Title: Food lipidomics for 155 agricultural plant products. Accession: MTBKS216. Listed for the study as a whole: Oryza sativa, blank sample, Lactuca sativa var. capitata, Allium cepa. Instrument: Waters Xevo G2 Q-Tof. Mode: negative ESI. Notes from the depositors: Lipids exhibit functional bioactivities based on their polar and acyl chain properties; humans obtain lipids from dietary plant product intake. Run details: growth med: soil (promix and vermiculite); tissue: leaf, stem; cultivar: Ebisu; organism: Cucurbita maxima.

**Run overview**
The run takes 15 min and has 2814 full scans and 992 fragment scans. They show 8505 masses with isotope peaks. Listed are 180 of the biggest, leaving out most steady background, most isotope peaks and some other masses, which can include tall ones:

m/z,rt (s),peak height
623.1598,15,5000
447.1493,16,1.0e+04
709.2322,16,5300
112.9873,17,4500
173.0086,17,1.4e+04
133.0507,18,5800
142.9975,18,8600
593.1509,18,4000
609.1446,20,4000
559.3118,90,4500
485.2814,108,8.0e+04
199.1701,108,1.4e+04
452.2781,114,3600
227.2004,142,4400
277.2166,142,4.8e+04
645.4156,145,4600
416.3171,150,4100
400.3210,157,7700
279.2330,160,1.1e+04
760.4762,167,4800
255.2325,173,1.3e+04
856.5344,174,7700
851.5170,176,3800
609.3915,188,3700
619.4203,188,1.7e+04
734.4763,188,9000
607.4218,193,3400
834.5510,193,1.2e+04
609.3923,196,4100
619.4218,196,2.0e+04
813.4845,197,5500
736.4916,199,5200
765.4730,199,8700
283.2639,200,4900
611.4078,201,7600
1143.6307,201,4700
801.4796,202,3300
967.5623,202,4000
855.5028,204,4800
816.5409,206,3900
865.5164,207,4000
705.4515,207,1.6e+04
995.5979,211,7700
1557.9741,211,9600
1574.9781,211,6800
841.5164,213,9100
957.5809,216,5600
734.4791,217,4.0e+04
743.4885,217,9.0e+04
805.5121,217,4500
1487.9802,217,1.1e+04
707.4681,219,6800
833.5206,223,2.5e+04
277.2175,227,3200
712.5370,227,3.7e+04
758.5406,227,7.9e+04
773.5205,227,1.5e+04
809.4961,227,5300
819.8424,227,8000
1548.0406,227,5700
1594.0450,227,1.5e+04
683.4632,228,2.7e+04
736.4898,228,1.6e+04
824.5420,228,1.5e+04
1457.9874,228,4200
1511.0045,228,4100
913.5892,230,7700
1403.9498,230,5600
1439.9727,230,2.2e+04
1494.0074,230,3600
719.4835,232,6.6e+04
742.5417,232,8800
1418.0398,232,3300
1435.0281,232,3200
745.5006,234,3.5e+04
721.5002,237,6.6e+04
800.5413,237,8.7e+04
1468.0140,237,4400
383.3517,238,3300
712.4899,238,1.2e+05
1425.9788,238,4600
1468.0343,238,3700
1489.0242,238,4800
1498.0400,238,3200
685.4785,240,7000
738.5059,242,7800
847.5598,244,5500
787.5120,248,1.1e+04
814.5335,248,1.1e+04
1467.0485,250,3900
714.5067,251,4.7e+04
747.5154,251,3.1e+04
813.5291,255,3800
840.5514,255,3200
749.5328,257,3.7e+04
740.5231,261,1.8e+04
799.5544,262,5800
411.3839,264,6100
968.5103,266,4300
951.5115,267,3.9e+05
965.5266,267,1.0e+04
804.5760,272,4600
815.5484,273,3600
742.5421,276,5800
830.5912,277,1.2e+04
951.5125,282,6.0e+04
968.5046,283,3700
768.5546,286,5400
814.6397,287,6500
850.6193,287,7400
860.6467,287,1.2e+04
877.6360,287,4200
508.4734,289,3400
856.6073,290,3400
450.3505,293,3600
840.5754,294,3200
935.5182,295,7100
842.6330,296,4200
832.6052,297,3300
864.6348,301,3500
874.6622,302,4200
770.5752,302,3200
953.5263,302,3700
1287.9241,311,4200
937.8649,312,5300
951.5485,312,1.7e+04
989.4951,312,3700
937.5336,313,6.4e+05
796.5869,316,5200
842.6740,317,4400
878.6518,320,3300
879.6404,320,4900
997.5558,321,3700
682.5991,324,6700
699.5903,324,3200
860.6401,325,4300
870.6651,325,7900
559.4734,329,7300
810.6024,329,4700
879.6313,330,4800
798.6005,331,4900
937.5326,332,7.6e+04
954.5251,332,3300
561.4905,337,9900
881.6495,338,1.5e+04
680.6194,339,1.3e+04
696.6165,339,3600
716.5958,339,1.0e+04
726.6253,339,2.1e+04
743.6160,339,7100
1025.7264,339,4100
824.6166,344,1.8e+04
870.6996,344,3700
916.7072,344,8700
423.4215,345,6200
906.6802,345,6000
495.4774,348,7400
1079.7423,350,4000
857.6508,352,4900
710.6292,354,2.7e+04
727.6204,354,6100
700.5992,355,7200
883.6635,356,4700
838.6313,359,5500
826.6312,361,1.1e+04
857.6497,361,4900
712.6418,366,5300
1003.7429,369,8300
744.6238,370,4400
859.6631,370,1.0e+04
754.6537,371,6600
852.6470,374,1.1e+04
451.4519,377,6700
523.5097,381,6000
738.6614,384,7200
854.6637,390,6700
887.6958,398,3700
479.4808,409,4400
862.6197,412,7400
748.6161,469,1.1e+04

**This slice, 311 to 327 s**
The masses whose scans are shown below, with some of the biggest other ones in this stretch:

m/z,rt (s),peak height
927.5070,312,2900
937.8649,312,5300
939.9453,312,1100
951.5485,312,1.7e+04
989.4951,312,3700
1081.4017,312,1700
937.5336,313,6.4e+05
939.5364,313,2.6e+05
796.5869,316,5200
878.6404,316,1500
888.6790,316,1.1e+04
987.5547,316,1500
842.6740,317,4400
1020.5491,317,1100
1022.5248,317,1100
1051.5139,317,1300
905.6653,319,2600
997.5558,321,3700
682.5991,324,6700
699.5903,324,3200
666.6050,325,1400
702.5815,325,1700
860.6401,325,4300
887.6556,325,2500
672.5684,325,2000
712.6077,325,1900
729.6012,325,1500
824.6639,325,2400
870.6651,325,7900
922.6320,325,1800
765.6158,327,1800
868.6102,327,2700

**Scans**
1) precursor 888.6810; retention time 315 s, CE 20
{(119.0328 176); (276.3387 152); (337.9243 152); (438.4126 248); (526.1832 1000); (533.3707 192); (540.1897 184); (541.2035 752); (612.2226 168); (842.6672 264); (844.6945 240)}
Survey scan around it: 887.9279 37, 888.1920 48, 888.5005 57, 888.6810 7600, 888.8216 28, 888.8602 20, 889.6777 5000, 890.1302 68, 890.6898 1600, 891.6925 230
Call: Tentative composition C49H94NO12-. Some main peaks are unassigned, so the spectrum may be mixed.

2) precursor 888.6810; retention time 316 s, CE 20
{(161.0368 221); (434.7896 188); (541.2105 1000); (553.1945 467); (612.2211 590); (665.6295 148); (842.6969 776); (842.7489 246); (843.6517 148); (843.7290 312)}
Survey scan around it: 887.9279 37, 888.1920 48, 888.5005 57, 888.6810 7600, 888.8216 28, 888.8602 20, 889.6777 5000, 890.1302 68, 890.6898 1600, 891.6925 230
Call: Ion formula C49H94NO12-; adduct and structure open. This scan alone may not settle the call. Some main peaks are unassigned, so the spectrum may be mixed.

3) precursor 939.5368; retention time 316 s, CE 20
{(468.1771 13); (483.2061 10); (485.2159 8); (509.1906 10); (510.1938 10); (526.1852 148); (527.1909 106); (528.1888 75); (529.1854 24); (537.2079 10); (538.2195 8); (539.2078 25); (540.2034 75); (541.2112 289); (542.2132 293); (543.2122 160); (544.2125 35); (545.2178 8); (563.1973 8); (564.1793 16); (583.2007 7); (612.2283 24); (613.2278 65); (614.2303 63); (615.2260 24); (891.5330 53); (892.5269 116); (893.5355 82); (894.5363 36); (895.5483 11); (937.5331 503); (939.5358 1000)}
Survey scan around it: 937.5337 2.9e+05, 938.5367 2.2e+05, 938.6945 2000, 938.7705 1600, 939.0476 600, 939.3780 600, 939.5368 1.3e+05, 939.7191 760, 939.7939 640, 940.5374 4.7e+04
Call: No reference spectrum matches. No formula scored well. Mass differences fit CH2O2 to 893.5355, CH4S to 891.5330.

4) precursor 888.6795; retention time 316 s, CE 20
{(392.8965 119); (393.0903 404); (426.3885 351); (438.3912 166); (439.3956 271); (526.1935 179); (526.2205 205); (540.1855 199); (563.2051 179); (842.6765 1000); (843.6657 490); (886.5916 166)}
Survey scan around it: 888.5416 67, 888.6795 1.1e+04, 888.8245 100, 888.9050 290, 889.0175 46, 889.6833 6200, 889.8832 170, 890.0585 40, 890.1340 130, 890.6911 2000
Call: Tentative composition C49H94NO12-.

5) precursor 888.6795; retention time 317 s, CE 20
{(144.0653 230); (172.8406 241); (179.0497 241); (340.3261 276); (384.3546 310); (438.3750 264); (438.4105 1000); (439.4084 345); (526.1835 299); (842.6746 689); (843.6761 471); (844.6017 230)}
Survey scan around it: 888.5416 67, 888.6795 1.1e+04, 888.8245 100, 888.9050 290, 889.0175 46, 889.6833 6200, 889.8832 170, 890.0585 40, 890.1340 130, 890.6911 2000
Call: Tentative composition C49H94NO12-. (p = 0.73).
Fragment ions:
- 144.0653: C6H10NO3-
- 179.0497: C13H7O-
- 438.3750: C30H48NO-
- 438.4105: C31H52N-
- 842.6746: C48H92NO10-

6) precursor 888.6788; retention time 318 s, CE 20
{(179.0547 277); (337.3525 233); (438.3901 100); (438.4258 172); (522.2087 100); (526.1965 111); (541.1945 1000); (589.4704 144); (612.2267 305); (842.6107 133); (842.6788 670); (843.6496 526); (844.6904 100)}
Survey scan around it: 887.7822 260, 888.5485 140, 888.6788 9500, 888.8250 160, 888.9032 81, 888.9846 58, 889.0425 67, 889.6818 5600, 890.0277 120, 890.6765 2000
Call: Tentative composition C49H94NO12-. (p = 0.80).
Fragment ions:
- 179.0547: C6H11O6-
- 438.3901: C27H52NO3-
- 438.4258: C28H56NO2-
- 589.4704: C33H65O8-
- 842.6788: C48H92NO10-
- 843.6496: C48H91O11-
- 844.6904: C48H94NO10-

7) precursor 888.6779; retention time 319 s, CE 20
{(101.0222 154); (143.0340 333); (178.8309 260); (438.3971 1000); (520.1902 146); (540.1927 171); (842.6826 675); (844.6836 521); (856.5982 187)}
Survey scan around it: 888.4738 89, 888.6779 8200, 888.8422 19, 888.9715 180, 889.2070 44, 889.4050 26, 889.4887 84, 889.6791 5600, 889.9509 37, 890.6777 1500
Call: Tentative composition C49H94NO12-. (p = 0.85).
Fragment ions:
- 143.0340: C6H7O4-
- 438.3971: C27H52NO3-
- 844.6836: C48H94NO10-

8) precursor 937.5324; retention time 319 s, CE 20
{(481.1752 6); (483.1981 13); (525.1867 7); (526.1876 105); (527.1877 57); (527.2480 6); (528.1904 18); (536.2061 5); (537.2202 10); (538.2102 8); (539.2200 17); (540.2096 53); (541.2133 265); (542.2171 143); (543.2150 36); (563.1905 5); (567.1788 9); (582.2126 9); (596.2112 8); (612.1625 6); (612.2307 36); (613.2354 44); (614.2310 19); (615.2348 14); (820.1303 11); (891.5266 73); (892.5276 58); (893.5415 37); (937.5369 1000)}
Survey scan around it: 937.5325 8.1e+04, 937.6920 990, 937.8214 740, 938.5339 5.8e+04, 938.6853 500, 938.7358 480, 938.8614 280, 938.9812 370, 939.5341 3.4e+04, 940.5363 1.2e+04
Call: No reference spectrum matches. No formula scored well. Mass differences fit CO2 to 893.5415, CH2O2 to 891.5266.

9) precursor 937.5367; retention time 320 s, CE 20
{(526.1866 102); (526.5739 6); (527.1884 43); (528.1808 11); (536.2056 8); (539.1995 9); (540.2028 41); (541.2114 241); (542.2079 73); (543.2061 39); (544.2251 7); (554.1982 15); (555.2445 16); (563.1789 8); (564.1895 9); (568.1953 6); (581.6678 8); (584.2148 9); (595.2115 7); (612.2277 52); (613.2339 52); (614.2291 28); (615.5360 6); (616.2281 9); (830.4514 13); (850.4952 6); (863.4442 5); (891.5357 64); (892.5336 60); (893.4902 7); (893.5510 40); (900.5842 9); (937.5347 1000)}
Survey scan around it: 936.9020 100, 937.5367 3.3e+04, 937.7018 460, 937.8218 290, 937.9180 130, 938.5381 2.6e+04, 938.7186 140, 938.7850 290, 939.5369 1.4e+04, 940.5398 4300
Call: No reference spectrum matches. No formula scored well. Mass differences fit CO2 to 893.5510, CH2O2 to 891.5357.

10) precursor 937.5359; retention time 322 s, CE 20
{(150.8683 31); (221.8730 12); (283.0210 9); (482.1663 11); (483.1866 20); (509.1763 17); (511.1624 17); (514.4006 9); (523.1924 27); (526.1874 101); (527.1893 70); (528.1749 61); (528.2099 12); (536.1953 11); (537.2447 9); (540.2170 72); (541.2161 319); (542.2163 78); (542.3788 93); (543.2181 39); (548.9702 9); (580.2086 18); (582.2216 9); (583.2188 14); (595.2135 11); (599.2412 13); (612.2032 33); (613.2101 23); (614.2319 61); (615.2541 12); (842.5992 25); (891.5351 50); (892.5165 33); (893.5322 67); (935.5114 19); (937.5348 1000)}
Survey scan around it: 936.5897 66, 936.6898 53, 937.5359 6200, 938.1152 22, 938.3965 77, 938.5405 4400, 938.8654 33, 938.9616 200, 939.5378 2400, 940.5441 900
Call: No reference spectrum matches. No formula scored well. Mass differences fit CH3NO to 892.5165, CH2O2 to 891.5351.

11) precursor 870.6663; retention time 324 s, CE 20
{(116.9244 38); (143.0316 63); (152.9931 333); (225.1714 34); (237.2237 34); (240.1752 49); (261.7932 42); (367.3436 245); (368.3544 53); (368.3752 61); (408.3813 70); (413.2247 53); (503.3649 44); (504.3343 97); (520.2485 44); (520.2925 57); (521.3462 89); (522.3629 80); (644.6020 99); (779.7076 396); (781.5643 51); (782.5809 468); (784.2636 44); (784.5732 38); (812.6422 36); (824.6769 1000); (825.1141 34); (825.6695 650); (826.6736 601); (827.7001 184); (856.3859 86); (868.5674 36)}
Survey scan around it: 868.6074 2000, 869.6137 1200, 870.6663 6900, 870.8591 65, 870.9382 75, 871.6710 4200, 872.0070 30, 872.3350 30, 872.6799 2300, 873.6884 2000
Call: Ion formula C49H92NO11-; adduct and structure open. This scan alone may not settle the call. (p = 0.91).
Fragment ions:
- 240.1752: C17H22N-
- 368.3544: C23H46NO2-
- 408.3813: C26H50NO2-
- 522.3629: C26H52NO9-
- 644.6020: C42H78NO3-
- 782.5809: C44H80NO10-
- 826.6736: C48H92NO9-

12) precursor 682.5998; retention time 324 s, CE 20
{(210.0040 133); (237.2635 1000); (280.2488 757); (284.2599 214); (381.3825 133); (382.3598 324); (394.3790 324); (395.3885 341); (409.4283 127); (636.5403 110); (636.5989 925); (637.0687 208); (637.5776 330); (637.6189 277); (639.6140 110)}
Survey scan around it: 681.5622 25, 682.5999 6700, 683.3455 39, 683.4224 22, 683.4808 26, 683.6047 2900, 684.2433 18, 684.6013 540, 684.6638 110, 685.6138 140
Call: Tentative composition C41H80NO6-.

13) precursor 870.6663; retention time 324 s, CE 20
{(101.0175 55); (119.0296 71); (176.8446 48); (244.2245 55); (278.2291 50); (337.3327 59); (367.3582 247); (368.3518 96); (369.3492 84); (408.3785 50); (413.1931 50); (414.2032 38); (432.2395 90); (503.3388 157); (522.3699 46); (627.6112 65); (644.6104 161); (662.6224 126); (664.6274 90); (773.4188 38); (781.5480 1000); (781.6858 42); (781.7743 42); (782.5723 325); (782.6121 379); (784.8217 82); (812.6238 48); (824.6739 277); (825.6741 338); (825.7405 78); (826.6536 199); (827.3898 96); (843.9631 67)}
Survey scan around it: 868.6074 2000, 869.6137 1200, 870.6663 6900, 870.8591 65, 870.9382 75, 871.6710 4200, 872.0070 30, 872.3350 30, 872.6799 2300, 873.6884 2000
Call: Ion formula C49H92NO11-; adduct and structure open. (p = 0.90). Likely class: Sphingolipids. This scan alone may not settle the call.
Fragment ions:
- 367.3582: C24H47O2-
- 368.3518: C23H46NO2-
- 369.3492: C27H45-
- 522.3699: C26H52NO9-
- 627.6112: C43H79O2-
- 644.6104: C46H78N-
- 662.6224: C46H80NO-
- 664.6274: C42H82NO4-
- 782.5723: C44H80NO10-
- 782.6121: C45H84NO9-
- 812.6238: C46H86NO10-

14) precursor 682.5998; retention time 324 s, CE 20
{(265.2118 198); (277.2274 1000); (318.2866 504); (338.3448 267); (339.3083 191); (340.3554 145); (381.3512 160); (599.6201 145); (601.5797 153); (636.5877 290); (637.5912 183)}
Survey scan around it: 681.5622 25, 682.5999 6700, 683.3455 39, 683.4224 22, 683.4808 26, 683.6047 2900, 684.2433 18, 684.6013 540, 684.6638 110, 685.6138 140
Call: Likely the lipid Cer 40:1;O3 (C40H79NO4, [M+HCOO]-). (p = 0.72).
Fragment ions:
- 338.3448: C22H44NO-
- 339.3083: C25H39-
- 340.3554: C22H46NO-
- 601.5797: C37H77O5-
- 636.5877: C40H78NO4-

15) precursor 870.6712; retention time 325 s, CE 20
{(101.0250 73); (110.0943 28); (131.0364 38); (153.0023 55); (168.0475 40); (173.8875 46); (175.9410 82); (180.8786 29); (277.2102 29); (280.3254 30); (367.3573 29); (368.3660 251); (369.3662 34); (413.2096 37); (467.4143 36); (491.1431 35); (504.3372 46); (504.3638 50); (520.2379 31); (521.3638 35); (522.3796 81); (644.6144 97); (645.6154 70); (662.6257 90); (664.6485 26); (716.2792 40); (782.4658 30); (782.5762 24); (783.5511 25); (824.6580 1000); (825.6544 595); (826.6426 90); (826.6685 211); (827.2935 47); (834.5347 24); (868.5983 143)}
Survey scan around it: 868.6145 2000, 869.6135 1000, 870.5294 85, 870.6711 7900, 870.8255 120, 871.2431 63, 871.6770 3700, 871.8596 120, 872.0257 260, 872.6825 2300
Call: Tentative composition C49H92NO11-. (p = 0.76).
Fragment ions:
- 101.0250: C4H5O3-
- 522.3796: C30H52NO6-
- 645.6154: C43H81O3-
- 662.6257: C46H80NO-
- 824.6580: C48H90NO9-
- 826.6426: C47H88NO10-
- 826.6685: C48H92NO9-

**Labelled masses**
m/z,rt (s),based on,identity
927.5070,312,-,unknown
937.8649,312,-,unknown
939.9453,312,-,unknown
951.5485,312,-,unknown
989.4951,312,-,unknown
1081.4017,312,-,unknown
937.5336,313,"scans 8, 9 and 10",unknown
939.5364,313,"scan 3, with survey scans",probably an isotope peak of 937.5336
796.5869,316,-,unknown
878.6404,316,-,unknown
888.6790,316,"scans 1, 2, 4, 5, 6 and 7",tentatively C49H94NO12- (the spectrum may be mixed)
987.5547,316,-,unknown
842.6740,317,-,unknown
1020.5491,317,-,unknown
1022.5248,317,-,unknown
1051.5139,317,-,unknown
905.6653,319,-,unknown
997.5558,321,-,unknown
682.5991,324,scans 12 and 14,"likely Cer 40:1;O3, C40H79NO4 [M+HCOO]-"
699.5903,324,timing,probably [M+NO3]- of the molecule that gives 682.5991 (likely Cer 40:1;O3)
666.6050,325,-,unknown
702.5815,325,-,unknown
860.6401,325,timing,probably [M+Cl]- of the molecule that gives 870.6651 (C48H91NO9)
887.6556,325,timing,probably [M+NO3]- of the molecule that gives 870.6651 (C48H91NO9)
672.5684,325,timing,probably [M+Cl]- of the molecule that gives 682.5991 (likely Cer 40:1;O3)
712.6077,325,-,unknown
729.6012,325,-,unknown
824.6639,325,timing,probably [M-H]- of the molecule that gives 870.6651 (C48H91NO9)
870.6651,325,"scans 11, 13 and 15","probably C49H92NO11-, which with 824.6639, 860.6401 and 887.6556 fits [M+HCOO]- of C48H91NO9"
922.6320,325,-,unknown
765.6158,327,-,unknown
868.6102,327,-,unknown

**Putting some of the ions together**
- At 324 s, 3 masses probably come from one molecule, likely Cer 40:1;O3 (C40H79NO4): 682.5991 [M+HCOO]-, 672.5684 [M+Cl]- and 699.5903 [M+NO3]-.
- At 325 s, 4 masses probably come from one molecule, C48H91NO9: 870.6651 [M+HCOO]-, 824.6639 [M-H]-, 860.6401 [M+Cl]- and 887.6556 [M+NO3]-.